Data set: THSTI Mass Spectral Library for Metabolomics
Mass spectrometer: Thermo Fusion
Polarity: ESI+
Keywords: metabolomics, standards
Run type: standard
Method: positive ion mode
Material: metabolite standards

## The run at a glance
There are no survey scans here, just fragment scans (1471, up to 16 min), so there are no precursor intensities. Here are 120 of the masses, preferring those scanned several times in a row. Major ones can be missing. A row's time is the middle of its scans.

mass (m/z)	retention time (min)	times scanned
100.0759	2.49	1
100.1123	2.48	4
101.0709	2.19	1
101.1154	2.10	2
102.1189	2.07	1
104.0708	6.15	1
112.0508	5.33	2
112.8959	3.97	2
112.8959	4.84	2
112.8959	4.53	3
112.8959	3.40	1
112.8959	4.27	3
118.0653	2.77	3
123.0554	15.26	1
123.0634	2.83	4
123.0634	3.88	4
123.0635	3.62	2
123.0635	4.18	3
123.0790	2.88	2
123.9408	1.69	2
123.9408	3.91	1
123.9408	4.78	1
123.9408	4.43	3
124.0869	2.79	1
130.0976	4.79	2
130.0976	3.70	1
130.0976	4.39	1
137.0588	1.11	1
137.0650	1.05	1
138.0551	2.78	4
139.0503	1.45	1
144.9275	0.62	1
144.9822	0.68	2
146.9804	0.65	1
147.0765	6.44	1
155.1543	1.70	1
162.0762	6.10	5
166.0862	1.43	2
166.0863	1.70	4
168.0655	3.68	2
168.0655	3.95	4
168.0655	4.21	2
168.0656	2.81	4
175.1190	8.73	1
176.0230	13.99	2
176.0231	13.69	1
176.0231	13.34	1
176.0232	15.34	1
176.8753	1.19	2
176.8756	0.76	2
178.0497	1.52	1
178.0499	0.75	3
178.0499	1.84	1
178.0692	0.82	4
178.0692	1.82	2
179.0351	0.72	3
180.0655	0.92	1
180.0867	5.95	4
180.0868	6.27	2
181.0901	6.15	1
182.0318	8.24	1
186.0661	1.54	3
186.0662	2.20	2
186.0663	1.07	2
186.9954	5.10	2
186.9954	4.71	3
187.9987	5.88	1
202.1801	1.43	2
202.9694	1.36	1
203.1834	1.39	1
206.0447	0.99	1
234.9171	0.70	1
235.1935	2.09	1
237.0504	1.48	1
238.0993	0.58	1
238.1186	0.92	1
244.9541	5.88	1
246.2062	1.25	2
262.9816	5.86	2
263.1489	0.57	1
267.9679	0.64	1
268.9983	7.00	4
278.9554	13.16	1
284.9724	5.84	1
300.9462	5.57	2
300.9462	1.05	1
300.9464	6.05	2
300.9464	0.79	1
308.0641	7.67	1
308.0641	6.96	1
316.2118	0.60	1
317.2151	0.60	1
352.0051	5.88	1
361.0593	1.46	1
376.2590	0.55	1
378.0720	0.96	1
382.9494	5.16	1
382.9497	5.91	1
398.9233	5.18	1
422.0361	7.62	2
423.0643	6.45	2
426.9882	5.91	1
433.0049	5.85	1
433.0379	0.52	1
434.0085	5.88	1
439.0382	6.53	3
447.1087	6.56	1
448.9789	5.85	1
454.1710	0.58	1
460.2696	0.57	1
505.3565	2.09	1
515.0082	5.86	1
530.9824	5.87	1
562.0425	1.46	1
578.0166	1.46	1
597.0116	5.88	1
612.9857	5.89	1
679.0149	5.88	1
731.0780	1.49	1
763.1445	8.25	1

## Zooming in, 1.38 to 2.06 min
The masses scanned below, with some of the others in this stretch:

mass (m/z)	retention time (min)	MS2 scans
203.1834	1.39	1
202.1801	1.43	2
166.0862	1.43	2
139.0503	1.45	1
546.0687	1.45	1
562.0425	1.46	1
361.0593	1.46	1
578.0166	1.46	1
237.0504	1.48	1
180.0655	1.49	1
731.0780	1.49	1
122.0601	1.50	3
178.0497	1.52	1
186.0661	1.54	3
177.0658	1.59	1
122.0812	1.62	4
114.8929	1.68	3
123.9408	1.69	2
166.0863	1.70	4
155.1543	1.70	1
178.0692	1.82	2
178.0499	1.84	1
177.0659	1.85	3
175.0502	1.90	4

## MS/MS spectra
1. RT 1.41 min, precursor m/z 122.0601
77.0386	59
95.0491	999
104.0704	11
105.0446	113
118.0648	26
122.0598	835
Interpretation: Ion formula C7H8NO+; adduct and structure open. (p = 1.00).
Annotated peaks:
122.0598 precursor
95.0491 C6H7O+ (loss of HCN)
77.0386 C6H5+ (loss of CH3NO)

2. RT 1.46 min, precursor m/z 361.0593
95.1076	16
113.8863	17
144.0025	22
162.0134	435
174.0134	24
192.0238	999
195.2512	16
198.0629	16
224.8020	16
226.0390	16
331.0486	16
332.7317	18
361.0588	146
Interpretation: Ranked ion formulas (unconfirmed): C14H17O9S+, score 0.17. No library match.

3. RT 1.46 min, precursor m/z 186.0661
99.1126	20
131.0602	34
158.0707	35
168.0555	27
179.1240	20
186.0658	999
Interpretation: Ion C10H8N3O+, likely [M+H]+ of C10H7N3O; structure open. (p = 0.93).
Chance of each structure for C10H7N3O [M+H]+:
5-methyl-2-oxo-1H-1,6-naphthyridine-3-carbonitrile, Cc1nccc2[nH]c(=O)c(C#N)cc12 0.11
O=c1[nH]ccc2c1[nH]c1cnccc12 0.06
3,6-dihydropyrazolo[4,5-f]quinolin-9-one, O=c1cc[nH]c2ccc3[nH]ncc3c12 0.03
something else 0.80
Annotated peaks:
186.0658 precursor
168.0555 C10H6N3+ (loss of H2O)
158.0707 C9H8N3+ (loss of CO)
131.0602 C8H7N2+ (loss of C2HNO)

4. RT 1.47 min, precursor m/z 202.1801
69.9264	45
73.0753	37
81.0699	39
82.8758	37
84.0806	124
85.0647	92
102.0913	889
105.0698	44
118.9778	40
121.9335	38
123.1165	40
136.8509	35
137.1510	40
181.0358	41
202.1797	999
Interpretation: Formula C11H23NO2, ion [M+H]+. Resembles 4-Hydroxy-1-(2-hydroxyethyl)-2,2,6,6-tetramethylpiperidine (CC1(C)CC(O)CC(C)(C)N1CCO) but not peak for peak; possibly an isomer.
Annotated peaks:
202.1797 precursor
123.1165 C9H15+
102.0913 C5H12NO+ (loss of C6H12O)
85.0647 C5H9O+ (loss of C6H15NO)
84.0806 C5H10N+ (loss of C6H14O2)
81.0699 C6H9+

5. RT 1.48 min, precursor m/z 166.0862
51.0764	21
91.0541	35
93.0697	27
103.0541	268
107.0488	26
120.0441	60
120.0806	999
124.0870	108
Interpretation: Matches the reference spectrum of Phenylalanine. Formula C9H11NO2, ion [M+H]+, structure NC(Cc1ccccc1)C(=O)O.
Annotated peaks:
120.0806 C8H10N+ (loss of CH2O2)
107.0488 C7H7O+ (loss of C2H5NO)
103.0541 C8H7+ (loss of CH5NO2)
93.0697 C7H9+ (loss of C2H3NO2)
91.0541 C7H7+ (loss of C2H5NO2)

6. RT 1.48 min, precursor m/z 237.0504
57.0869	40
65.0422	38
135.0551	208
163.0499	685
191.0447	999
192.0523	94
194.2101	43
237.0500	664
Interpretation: Ion C10H9N2O5+, likely [M+H]+ of C10H8N2O5; structure open. (p = 0.98).
Annotated peaks:
237.0500 precursor
191.0447 C9H7N2O3+ (loss of CH2O2)
163.0499 C8H7N2O2+ (loss of C2H2O3)
135.0551 C7H7N2O+ (loss of C3H2O4)

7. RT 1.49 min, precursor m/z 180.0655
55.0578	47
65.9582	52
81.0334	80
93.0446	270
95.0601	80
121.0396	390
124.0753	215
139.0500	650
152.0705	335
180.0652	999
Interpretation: Ion formula C9H10NO3+; adduct and structure open. This scan alone may not settle the call.

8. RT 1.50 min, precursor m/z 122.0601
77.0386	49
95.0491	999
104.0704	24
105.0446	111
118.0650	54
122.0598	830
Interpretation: Ion formula C7H8NO+; adduct and structure open. (p = 1.00).
Annotated peaks:
122.0598 precursor
95.0491 C6H7O+ (loss of HCN)
77.0386 C6H5+ (loss of CH3NO)

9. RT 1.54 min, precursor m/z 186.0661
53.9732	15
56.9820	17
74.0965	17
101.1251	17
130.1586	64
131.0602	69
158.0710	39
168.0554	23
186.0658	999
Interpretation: Ion C10H8N3O+, likely [M+H]+ of C10H7N3O; structure open. (p = 0.95).
Chance of each structure for C10H7N3O [M+H]+:
5-methyl-2-oxo-1H-1,6-naphthyridine-3-carbonitrile, Cc1nccc2[nH]c(=O)c(C#N)cc12 0.31
3,6-dihydropyrazolo[4,5-f]quinolin-9-one, O=c1cc[nH]c2ccc3[nH]ncc3c12 0.03
something else 0.66
Annotated peaks:
186.0658 precursor
168.0554 C10H6N3+ (loss of H2O)
158.0710 C9H8N3+ (loss of CO)
131.0602 C8H7N2+ (loss of C2HNO)

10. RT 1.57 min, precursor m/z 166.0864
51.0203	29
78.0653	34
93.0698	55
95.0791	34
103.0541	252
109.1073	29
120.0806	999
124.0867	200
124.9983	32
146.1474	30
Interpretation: Tentatively Phenylalanine, NC(Cc1ccccc1)C(=O)O (C9H11NO2, [M+H]+). (p = 0.56). Class: Carboxylic acids and derivatives.
Chance of each structure for C9H11NO2 [M+H]+:
Phenylalanine, NC(Cc1ccccc1)C(=O)O 0.56
something else 0.44
Annotated peaks:
120.0806 C8H10N+ (loss of CH2O2)
103.0541 C8H7+ (loss of CH5NO2)
93.0698 C7H9+ (loss of C2H3NO2)

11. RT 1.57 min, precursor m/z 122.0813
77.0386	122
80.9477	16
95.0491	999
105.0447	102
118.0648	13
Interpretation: Tentative composition C4H12NO3+. Some main peaks are unassigned, so the spectrum may be mixed.

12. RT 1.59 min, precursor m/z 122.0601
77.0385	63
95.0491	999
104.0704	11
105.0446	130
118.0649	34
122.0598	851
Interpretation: Ion formula C7H8NO+; adduct and structure open. (p = 1.00).
Annotated peaks:
122.0598 precursor
95.0491 C6H7O+ (loss of HCN)
77.0385 C6H5+ (loss of CH3NO)

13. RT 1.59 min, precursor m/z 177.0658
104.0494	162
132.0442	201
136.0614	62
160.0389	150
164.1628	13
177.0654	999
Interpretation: Ion C9H9N2O2+, likely [M+H]+ of C9H8N2O2; structure open. (p = 0.97).
Annotated peaks:
177.0654 precursor
160.0389 C9H6NO2+ (loss of NH3)
132.0442 C8H6NO+ (loss of CH3NO)
104.0494 C7H6N+ (loss of C2H3NO2)

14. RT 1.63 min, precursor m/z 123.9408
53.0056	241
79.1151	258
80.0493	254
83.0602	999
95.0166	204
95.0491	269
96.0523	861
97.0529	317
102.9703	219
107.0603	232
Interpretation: No confident formula. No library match.

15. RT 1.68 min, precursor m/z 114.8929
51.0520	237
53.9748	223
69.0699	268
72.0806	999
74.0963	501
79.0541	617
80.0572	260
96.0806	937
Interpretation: No confident formula. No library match.

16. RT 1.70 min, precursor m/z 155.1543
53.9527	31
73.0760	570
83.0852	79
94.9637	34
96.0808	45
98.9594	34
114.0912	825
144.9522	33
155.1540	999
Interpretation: Ion formula C9H19N2+; adduct and structure open.

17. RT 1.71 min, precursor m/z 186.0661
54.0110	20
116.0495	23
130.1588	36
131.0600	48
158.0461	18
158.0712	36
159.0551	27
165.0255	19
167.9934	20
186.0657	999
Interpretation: Ion C10H8N3O+, likely [M+H]+ of C10H7N3O; structure open. (p = 0.94).
Annotated peaks:
186.0657 precursor
159.0551 C9H7N2O+ (loss of HCN)
158.0712 C9H8N3+ (loss of CO)
131.0600 C8H7N2+ (loss of C2HNO)
116.0495 C8H6N+ (loss of C2H2N2O)

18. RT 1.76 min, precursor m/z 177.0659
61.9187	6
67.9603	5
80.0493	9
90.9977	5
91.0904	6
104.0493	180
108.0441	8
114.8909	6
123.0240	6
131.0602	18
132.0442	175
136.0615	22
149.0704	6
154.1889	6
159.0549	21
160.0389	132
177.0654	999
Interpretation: Ion C9H9N2O2+, likely [M+H]+ of C9H8N2O2; structure open. (p = 0.97).
Annotated peaks:
177.0654 precursor
160.0389 C9H6NO2+ (loss of NH3)
159.0549 C9H7N2O+ (loss of H2O)
132.0442 C8H6NO+ (loss of CH3NO)
131.0602 C8H7N2+ (loss of CH2O2)
108.0441 C6H6NO+ (loss of C3H3NO)
104.0493 C7H6N+ (loss of C2H3NO2)
80.0493 C5H6N+ (loss of C4H3NO2)

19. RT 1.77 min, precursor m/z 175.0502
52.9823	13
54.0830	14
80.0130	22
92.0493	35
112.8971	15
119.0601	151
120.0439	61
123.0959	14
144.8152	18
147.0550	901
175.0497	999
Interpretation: Ion formula C9H7N2O2+; adduct and structure open. (p = 1.00).
Annotated peaks:
175.0497 precursor
147.0550 C8H7N2O+ (loss of CO)
120.0439 C7H6NO+ (loss of C2HNO)
119.0601 C7H7N2+ (loss of C2O2)

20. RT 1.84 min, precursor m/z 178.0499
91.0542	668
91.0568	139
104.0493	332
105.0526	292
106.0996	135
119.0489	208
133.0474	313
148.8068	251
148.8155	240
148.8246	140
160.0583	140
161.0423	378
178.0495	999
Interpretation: Ion formula C9H8NO3+; adduct and structure open.

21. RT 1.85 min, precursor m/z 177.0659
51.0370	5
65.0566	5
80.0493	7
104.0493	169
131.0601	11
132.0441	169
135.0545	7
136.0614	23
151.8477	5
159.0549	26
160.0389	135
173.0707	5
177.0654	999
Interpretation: Ion C9H9N2O2+, likely [M+H]+ of C9H8N2O2; structure open. (p = 0.97).
Annotated peaks:
177.0654 precursor
160.0389 C9H6NO2+ (loss of NH3)
159.0549 C9H7N2O+ (loss of H2O)
135.0545 C7H7N2O+ (loss of C2H2O)
132.0441 C8H6NO+ (loss of CH3NO)
131.0601 C8H7N2+ (loss of CH2O2)
104.0493 C7H6N+ (loss of C2H3NO2)
80.0493 C5H6N+ (loss of C4H3NO2)

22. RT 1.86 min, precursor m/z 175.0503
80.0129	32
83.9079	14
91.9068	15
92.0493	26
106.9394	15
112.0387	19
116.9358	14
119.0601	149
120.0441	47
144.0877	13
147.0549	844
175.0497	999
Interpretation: Ion formula C9H7N2O2+; adduct and structure open. (p = 1.00).
Annotated peaks:
175.0497 precursor
147.0549 C8H7N2O+ (loss of CO)
120.0441 C7H6NO+ (loss of C2HNO)
119.0601 C7H7N2+ (loss of C2O2)

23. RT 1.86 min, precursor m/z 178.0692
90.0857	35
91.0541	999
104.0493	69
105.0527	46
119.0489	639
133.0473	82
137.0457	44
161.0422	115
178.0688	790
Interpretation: Ion C9H9N2O2+, likely [M+H]+ of C9H8N2O2; structure open. The selected precursor is its M+1 isotope peak. (p = 0.87)

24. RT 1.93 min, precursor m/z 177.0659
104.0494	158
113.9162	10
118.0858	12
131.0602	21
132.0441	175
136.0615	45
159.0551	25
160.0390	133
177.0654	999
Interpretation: Ion C9H9N2O2+, likely [M+H]+ of C9H8N2O2; structure open. (p = 0.97).
Annotated peaks:
177.0654 precursor
160.0390 C9H6NO2+ (loss of NH3)
159.0551 C9H7N2O+ (loss of H2O)
132.0441 C8H6NO+ (loss of CH3NO)
131.0602 C8H7N2+ (loss of CH2O2)
104.0494 C7H6N+ (loss of C2H3NO2)

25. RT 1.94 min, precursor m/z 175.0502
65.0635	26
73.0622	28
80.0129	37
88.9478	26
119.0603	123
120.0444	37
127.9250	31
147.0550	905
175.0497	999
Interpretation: Ion C9H7N2O2+, likely [M+H]+ of C9H6N2O2; structure open. (p = 0.86).
Chance of each structure for C9H6N2O2 [M+H]+:
Toluene diisocyanate, Cc1ccc(N=C=O)cc1N=C=O 0.28
5-[(E)-(5-oxopyrrol-2-ylidene)methyl]pyrrol-2-one, O=C1C=CC(C=C2C=CC(=O)N2)=N1 0.04
6-methylquinoxaline-5,8-dione, CC1=CC(=O)c2nccnc2C1=O 0.03
something else 0.65
Annotated peaks:
175.0497 precursor
147.0550 C8H7N2O+ (loss of CO)
120.0444 C7H6NO+ (loss of C2HNO)
119.0603 C7H7N2+ (loss of C2O2)
80.0129 C4H2NO+ (loss of C5H5NO)

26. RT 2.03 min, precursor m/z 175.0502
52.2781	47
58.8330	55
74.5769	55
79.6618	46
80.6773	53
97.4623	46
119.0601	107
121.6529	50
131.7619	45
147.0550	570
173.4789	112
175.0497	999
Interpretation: Ion C9H7N2O2+, likely [M+H]+ of C9H6N2O2; structure open. (p = 0.87).
Chance of each structure for C9H6N2O2 [M+H]+:
Toluene diisocyanate, Cc1ccc(N=C=O)cc1N=C=O 0.28
5-[(E)-(5-oxopyrrol-2-ylidene)methyl]pyrrol-2-one, O=C1C=CC(C=C2C=CC(=O)N2)=N1 0.04
6-methylquinoxaline-5,8-dione, CC1=CC(=O)c2nccnc2C1=O 0.03
something else 0.65
Annotated peaks:
175.0497 precursor
147.0550 C8H7N2O+ (loss of CO)
119.0601 C7H7N2+ (loss of C2O2)

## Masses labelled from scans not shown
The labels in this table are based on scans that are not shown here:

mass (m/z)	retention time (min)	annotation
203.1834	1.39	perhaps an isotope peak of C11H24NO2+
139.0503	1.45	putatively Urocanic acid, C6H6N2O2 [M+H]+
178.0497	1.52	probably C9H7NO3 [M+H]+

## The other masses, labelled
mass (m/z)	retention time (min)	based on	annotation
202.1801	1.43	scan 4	tentatively 4-Hydroxy-1-(2-hydroxyethyl)-2,2,6,6-tetramethylpiperidine or an isomer, C11H23NO2 [M+H]+, usually a lab contaminant
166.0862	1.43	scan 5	putatively Phenylalanine, C9H11NO2 [M+H]+
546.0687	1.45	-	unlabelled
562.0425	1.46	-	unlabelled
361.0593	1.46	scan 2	unlabelled
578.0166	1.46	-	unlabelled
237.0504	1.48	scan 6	probably C10H8N2O5 [M+H]+
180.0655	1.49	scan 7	probably C9H10NO3+
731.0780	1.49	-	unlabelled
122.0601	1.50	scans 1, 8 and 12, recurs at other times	C7H8NO+ (perhaps background, or a peak's tail)
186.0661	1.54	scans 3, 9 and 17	probably C10H7N3O [M+H]+
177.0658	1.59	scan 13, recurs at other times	probably C9H8N2O2 [M+H]+ (perhaps background, or a peak's tail)
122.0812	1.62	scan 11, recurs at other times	tentatively C4H12NO3+ (the spectrum may be mixed) (perhaps background, or a peak's tail)
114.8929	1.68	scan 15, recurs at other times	unlabelled (perhaps background, or a peak's tail)
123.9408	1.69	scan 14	unlabelled
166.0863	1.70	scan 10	tentatively Phenylalanine, C9H11NO2 [M+H]+
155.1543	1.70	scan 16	probably C9H19N2+
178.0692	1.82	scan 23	perhaps an isotope peak of C9H9N2O2+
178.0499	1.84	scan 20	probably C9H8NO3+
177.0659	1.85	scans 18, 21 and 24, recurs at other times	probably C9H8N2O2 [M+H]+ (perhaps background, or a peak's tail)
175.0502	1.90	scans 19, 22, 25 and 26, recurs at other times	probably C9H6N2O2 [M+H]+ (perhaps background, or a peak's tail)